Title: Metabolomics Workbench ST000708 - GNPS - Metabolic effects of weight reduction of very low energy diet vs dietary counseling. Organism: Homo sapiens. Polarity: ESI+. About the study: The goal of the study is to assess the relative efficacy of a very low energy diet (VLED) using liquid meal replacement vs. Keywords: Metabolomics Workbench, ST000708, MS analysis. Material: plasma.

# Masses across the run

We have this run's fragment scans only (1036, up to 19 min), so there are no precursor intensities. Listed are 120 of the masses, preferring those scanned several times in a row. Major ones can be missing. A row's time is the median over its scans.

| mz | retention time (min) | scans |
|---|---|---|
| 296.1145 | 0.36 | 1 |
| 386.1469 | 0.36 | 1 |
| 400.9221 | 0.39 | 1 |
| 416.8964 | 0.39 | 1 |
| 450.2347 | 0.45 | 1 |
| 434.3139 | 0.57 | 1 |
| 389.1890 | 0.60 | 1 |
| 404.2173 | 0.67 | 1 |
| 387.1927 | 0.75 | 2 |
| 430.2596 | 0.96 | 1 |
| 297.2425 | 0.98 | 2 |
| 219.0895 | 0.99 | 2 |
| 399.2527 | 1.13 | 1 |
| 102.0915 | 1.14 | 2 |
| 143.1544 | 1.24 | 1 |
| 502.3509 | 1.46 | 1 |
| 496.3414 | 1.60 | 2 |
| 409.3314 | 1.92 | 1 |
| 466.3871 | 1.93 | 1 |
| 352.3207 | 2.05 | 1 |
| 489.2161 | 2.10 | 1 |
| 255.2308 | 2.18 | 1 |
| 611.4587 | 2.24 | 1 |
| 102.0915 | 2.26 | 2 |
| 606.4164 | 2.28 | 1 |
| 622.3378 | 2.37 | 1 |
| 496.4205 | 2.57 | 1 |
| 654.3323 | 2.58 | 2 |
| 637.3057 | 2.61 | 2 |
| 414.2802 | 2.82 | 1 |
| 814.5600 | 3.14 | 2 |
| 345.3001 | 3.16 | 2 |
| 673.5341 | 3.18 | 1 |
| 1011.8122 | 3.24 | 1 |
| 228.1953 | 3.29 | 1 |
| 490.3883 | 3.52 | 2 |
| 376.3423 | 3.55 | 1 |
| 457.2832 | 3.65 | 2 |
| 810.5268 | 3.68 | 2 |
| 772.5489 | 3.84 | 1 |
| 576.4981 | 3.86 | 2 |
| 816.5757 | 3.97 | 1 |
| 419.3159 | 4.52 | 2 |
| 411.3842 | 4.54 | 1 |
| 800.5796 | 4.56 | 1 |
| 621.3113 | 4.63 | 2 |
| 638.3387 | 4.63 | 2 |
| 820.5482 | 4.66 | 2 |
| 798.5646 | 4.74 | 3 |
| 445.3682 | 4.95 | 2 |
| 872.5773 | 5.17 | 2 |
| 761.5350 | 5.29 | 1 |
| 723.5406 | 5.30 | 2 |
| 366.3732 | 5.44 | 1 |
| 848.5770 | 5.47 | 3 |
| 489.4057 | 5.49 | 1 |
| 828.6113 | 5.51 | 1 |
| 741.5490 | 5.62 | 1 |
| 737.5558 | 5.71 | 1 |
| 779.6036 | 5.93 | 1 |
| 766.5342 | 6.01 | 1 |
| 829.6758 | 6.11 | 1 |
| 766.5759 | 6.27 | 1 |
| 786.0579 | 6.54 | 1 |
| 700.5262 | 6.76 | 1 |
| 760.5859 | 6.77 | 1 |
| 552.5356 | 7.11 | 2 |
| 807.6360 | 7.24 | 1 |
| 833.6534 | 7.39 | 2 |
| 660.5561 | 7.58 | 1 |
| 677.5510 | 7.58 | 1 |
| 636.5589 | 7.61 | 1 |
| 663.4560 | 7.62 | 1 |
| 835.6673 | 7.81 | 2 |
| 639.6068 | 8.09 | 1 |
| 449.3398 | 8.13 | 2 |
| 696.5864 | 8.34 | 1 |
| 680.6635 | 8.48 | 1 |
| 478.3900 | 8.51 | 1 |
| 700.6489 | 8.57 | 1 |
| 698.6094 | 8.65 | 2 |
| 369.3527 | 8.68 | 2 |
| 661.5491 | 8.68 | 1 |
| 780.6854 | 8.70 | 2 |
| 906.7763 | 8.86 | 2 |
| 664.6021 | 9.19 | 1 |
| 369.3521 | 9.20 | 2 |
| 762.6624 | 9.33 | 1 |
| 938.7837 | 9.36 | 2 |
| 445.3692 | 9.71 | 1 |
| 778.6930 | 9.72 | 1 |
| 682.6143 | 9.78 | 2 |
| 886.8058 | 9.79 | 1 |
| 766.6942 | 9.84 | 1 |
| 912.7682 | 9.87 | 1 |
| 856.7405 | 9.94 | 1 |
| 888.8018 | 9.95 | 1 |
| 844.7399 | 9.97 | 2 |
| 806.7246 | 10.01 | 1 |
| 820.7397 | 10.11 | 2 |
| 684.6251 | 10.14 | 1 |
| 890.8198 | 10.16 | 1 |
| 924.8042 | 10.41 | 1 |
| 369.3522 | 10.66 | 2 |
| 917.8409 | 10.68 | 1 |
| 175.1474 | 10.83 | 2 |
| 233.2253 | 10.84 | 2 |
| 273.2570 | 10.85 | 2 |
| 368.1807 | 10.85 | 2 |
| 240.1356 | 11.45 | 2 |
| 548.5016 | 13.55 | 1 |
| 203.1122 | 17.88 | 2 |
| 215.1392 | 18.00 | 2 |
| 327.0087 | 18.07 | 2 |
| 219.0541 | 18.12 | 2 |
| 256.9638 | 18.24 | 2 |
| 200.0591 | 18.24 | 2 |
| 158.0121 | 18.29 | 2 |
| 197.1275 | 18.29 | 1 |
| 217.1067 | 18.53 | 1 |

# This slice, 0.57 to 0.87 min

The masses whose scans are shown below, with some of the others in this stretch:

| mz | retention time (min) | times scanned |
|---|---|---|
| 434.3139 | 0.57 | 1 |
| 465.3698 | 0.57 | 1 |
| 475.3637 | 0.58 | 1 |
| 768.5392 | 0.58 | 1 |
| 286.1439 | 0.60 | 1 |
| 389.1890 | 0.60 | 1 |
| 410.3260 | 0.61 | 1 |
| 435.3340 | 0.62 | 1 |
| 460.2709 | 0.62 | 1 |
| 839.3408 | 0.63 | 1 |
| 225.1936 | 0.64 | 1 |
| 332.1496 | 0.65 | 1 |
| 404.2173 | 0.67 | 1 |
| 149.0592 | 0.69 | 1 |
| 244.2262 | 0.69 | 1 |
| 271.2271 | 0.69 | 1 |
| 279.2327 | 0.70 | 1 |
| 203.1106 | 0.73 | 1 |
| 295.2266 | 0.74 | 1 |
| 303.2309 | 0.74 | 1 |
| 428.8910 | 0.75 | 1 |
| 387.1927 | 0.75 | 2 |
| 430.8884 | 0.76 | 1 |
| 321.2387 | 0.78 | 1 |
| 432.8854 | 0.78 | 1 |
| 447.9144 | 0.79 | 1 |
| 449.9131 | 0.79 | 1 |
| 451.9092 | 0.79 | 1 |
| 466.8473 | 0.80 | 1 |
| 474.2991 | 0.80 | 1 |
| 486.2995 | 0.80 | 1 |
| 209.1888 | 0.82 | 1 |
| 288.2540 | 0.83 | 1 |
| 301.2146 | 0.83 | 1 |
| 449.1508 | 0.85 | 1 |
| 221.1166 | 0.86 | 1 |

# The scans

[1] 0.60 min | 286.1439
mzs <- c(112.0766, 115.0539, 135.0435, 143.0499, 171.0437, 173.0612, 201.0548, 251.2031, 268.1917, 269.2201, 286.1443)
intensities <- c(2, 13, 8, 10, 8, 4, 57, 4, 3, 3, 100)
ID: Putatively Piperine (C17H19NO3, [M+H]+): O=C(C=CC=Cc1ccc2c(c1)OCO2)N1CCCCC1. Belongs to Alkaloids and derivatives.
Peak assignments:
m/z 286.1443 C17H20NO3+ (precursor)
m/z 201.0548 C12H9O3+ loss of C5H11N
m/z 171.0437 C11H7O2+
m/z 143.0499 C10H7O+
m/z 135.0435 C8H7O2+
m/z 115.0539 C9H7+

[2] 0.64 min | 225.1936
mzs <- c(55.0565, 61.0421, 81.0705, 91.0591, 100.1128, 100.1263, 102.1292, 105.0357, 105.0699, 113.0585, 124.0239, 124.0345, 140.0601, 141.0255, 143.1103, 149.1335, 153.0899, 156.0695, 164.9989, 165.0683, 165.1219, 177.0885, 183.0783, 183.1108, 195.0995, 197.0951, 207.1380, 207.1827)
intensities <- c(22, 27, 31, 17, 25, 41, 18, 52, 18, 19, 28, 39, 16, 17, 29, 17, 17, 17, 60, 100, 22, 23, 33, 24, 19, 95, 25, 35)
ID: Precursor loses H2O to 207.1827. Fragments with one fitting formula: 100.1128 C6H14N+. No confident formula. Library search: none.

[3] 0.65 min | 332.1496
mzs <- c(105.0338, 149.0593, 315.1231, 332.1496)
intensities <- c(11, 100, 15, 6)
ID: [M+NH4]+ of C18H18O5, probably Diethylene glycol dibenzoate, O=C(OCCOCCOC(=O)c1ccccc1)c1ccccc1. Class: Benzene and substituted derivatives.
Ranked candidates for C18H18O5 [M+NH4]+:
Diethylene glycol dibenzoate, O=C(OCCOCCOC(=O)c1ccccc1)c1ccccc1, p=87%
other, p=13%
Peak assignments:
m/z 332.1496 C18H22NO5+ (precursor)
m/z 315.1231 C18H19O5+ loss of NH3
m/z 149.0593 C9H9O2+
m/z 105.0338 C7H5O+ benzoyl

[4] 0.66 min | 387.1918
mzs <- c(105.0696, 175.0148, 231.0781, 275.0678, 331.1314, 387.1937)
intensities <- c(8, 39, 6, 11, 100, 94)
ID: Ion formula probably C21H27N2O5+. A better scan would help confirm this.

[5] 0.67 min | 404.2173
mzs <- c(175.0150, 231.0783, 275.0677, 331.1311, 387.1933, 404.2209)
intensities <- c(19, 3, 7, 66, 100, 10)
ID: Ion formula probably C21H30N3O5+. This ion alone may not settle the call.
Peak assignments:
m/z 404.2209 C21H30N3O5+ (precursor)
m/z 387.1933 C21H27N2O5+ loss of NH3
m/z 275.0677 C13H11N2O5+

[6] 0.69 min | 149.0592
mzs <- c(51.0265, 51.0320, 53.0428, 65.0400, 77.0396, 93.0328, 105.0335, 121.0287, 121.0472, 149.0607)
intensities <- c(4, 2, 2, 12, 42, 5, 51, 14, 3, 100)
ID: The ion is C9H9O2+.
Ranked candidates:
2-Hydroxyethyl benzoate, O=C(OCCO)c1ccccc1 as [M+H-H2O]+, p=39%
2-phenyl-1,3-dioxolan-2-ol, OC1(c2ccccc2)OCCO1 as [M+H-H2O]+, p=6%
Vinyl benzoate, C=COC(=O)c1ccccc1 as [M+H]+, p=6%
Cinnamic acid, O=C(O)C=Cc1ccccc1 as [M+H]+, p=4%
other, p=45%
Peak assignments:
m/z 149.0607 C9H9O2+ (precursor)
m/z 121.0287 C7H5O2+ loss of C2H4
m/z 105.0335 C7H5O+ loss of C2H4O
m/z 93.0328 C6H5O+ loss of C3H4O
m/z 77.0396 C6H5+ loss of C3H4O2

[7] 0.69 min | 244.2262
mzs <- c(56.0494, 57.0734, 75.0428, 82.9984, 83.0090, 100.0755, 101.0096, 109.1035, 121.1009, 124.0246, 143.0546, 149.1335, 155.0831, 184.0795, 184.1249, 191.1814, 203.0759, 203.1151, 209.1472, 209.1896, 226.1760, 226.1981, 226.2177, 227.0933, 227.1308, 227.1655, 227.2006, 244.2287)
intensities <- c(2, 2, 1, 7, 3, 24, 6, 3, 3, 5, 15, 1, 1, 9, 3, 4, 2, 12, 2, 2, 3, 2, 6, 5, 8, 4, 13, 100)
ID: Ion formula probably C14H30NO2+.

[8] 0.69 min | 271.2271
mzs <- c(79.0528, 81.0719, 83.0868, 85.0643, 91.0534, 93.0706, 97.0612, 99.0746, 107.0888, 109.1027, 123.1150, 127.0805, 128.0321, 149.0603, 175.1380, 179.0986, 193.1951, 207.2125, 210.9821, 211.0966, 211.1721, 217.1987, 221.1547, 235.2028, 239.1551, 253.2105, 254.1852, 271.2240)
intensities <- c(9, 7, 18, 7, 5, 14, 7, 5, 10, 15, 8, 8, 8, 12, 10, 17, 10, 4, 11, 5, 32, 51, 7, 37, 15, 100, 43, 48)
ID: Ion formula probably C16H31O3+.

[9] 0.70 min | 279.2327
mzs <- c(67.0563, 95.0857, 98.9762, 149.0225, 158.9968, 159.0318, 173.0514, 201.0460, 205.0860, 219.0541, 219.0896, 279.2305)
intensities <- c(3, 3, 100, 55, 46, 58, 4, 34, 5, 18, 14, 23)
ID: Ion formula probably C18H31O2+. This spectrum alone may not be enough to confirm it. Some main peaks are unassigned, so the spectrum may be mixed.

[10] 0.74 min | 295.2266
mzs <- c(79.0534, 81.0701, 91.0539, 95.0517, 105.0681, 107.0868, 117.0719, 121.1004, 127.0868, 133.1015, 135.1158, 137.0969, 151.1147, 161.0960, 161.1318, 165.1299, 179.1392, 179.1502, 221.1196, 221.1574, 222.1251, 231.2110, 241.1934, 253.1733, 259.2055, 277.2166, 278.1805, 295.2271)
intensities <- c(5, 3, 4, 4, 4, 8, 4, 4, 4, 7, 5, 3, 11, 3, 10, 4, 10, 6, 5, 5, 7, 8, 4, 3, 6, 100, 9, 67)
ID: Ion C18H31O3+, likely [M+H]+ of C18H30O3; structure open. Class: Fatty Acyls.
Peak assignments:
m/z 295.2271 C18H31O3+ (precursor)
m/z 277.2166 C18H29O2+ loss of H2O
m/z 259.2055 C18H27O+ loss of 2 H2O
m/z 231.2110 C17H27+ loss of CH2O2 + H2O
m/z 161.1318 C12H17+
m/z 135.1158 C10H15+
m/z 133.1015 C10H13+
m/z 121.1004 C9H13+
m/z 79.0534 C6H7+

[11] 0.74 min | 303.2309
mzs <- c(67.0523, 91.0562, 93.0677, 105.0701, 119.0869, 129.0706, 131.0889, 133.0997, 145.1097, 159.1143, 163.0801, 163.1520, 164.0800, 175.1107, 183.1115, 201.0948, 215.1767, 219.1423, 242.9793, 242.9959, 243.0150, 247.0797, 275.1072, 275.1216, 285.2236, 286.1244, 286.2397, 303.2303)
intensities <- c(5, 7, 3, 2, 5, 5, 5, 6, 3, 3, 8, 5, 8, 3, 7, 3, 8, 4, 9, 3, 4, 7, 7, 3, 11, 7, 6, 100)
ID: Ion formula probably C20H31O2+.

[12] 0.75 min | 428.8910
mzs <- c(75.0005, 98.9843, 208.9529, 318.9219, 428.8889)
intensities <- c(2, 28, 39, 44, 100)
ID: Ion C9H16Cl6O4P+, likely [M+H]+ of C9H15Cl6O4P; structure open. Class: Organic phosphoric acids and derivatives.
Ranked candidates for C9H15Cl6O4P [M+H]+:
Tris(1,3-dichloro-2-propyl) phosphate, O=P(OC(CCl)CCl)(OC(CCl)CCl)OC(CCl)CCl, p=11%
other, p=89%
Peak assignments:
m/z 428.8889 C9H16Cl6O4P+ (precursor)
m/z 208.9529 C3H8Cl2O4P+

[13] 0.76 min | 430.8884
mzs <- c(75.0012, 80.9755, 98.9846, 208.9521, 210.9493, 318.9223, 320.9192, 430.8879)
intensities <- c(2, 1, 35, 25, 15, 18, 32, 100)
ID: Ion formula probably C9H16Cl6O4P+. What was isolated is the M+2 isotope of that ion.

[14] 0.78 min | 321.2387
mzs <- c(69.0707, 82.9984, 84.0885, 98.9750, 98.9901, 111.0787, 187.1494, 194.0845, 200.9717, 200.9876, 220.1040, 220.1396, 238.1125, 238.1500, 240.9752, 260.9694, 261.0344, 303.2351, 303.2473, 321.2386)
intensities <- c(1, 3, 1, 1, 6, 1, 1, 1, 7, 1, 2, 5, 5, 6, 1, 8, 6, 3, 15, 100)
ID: Ion formula probably C18H34NaO3+. This ion alone may not settle the call.

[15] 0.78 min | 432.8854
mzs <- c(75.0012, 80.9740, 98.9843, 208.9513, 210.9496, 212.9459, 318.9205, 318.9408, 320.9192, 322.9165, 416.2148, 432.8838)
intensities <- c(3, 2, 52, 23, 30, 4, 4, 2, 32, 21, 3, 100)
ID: Likely inorganic or metal-containing ion.

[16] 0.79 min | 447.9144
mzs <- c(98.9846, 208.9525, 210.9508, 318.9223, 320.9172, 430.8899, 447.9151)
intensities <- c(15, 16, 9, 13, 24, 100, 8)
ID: Likely inorganic or metal-containing ion.

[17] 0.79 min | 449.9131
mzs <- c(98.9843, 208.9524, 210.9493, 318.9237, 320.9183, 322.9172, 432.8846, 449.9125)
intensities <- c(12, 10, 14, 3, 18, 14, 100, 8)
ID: Likely inorganic or metal-containing ion.

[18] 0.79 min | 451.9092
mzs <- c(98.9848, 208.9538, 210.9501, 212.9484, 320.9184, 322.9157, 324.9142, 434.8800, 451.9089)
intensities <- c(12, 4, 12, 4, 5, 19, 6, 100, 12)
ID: Likely inorganic or metal-containing ion.

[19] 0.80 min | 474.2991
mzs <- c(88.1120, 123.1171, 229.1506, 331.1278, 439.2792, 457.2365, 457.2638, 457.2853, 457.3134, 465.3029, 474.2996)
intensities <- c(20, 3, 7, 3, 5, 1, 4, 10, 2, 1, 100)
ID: Fragments with one fitting formula: 123.1171 C9H15+, 88.1120 C5H14N+. No confident formula. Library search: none.

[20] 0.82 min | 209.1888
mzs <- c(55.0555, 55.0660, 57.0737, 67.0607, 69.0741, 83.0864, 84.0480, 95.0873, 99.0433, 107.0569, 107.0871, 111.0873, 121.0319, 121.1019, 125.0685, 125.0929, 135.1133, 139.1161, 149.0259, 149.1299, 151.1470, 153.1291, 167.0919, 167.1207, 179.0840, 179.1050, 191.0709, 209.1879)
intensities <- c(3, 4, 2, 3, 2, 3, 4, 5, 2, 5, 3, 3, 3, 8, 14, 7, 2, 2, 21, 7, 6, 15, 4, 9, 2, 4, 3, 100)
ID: Fragments with one fitting formula: 121.1019 C9H13+. No confident formula. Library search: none.

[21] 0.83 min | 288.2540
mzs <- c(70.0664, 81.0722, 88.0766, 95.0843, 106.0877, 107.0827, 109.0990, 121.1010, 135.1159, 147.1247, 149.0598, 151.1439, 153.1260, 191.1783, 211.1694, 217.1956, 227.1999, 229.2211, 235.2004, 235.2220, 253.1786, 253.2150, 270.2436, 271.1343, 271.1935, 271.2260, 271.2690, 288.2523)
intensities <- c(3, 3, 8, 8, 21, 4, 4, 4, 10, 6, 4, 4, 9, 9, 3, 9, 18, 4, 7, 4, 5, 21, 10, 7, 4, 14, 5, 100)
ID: [M+H]+ of C16H33NO3; a weak lead is Lauryl diethanolamide, CCCCCCCCCCCC(=O)N(CCO)CCO or something close to it. Class: Fatty Acyls.
Peak assignments:
m/z 288.2523 C16H34NO3+ (precursor)
m/z 271.2260 C16H31O3+ loss of NH3
m/z 270.2436 C16H32NO2+ loss of H2O
m/z 253.2150 C16H29O2+ loss of H2O + NH3
m/z 227.1999 C14H27O2+ loss of C2H7NO
m/z 217.1956 C16H25+
m/z 211.1694 C13H23O2+
m/z 191.1783 C14H23+
m/z 135.1159 C10H15+
m/z 121.1010 C9H13+
m/z 88.0766 C4H10NO+

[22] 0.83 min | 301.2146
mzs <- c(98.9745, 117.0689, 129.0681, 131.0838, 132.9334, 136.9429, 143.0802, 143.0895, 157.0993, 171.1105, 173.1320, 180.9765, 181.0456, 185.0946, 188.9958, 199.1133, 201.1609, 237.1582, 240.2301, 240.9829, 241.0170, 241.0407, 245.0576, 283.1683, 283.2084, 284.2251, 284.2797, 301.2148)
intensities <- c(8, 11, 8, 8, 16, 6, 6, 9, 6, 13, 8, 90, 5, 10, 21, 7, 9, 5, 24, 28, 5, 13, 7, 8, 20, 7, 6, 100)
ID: Ion formula probably C20H29O2+. A better scan would help confirm this. Some main peaks are unassigned, so the spectrum may be mixed.

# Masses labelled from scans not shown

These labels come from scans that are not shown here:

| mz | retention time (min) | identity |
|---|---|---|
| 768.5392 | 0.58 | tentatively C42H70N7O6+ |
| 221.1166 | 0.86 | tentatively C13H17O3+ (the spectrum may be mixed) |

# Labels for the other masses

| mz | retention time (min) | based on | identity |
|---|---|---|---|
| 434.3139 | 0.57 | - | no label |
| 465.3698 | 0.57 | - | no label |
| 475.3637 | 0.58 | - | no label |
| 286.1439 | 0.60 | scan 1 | putatively Piperine, C17H19NO3 [M+H]+ |
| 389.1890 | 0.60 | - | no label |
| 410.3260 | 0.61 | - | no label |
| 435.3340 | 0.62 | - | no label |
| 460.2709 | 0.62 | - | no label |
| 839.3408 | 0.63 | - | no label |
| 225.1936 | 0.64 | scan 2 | no label |
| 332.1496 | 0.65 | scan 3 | likely Diethylene glycol dibenzoate, C18H18O5 [M+NH4]+, usually a lab contaminant |
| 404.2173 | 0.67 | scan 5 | tentatively C21H30N3O5+ |
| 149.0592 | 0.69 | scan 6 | C9H9O2+ |
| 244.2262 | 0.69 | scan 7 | tentatively C14H30NO2+ |
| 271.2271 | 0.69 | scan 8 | tentatively C16H31O3+ |
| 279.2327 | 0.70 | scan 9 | tentatively C18H31O2+ (the spectrum may be mixed) |
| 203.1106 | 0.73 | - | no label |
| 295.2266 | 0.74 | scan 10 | probably C18H30O3 [M+H]+ |
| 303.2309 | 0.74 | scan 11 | tentatively C20H31O2+ |
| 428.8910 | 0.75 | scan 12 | probably C9H15Cl6O4P [M+H]+ |
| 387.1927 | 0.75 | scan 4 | tentatively C21H27N2O5+ |
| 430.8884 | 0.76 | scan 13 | perhaps an isotope peak of C9H16Cl6O4P+ |
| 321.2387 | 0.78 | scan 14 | tentatively C18H34NaO3+ |
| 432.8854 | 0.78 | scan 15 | probably an inorganic or metal-containing ion |
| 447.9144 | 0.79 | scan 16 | probably an inorganic or metal-containing ion |
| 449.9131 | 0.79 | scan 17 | probably an inorganic or metal-containing ion |
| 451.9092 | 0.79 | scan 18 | probably an inorganic or metal-containing ion |
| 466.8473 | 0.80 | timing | probably [M+K]+ of the molecule that gives 428.8910 (C9H15Cl6O4P) |
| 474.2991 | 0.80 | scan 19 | no label |
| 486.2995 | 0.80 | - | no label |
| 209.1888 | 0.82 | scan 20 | no label |
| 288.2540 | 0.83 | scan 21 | tentatively Lauryl diethanolamide or an isomer, C16H33NO3 [M+H]+, usually a lab contaminant |
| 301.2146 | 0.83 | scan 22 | tentatively C20H29O2+ (the spectrum may be mixed) |
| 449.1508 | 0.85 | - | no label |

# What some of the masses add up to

- At 0.75 min, 2 masses probably come from one molecule, C9H15Cl6O4P: 428.8910 [M+H]+ and 466.8473 [M+K]+.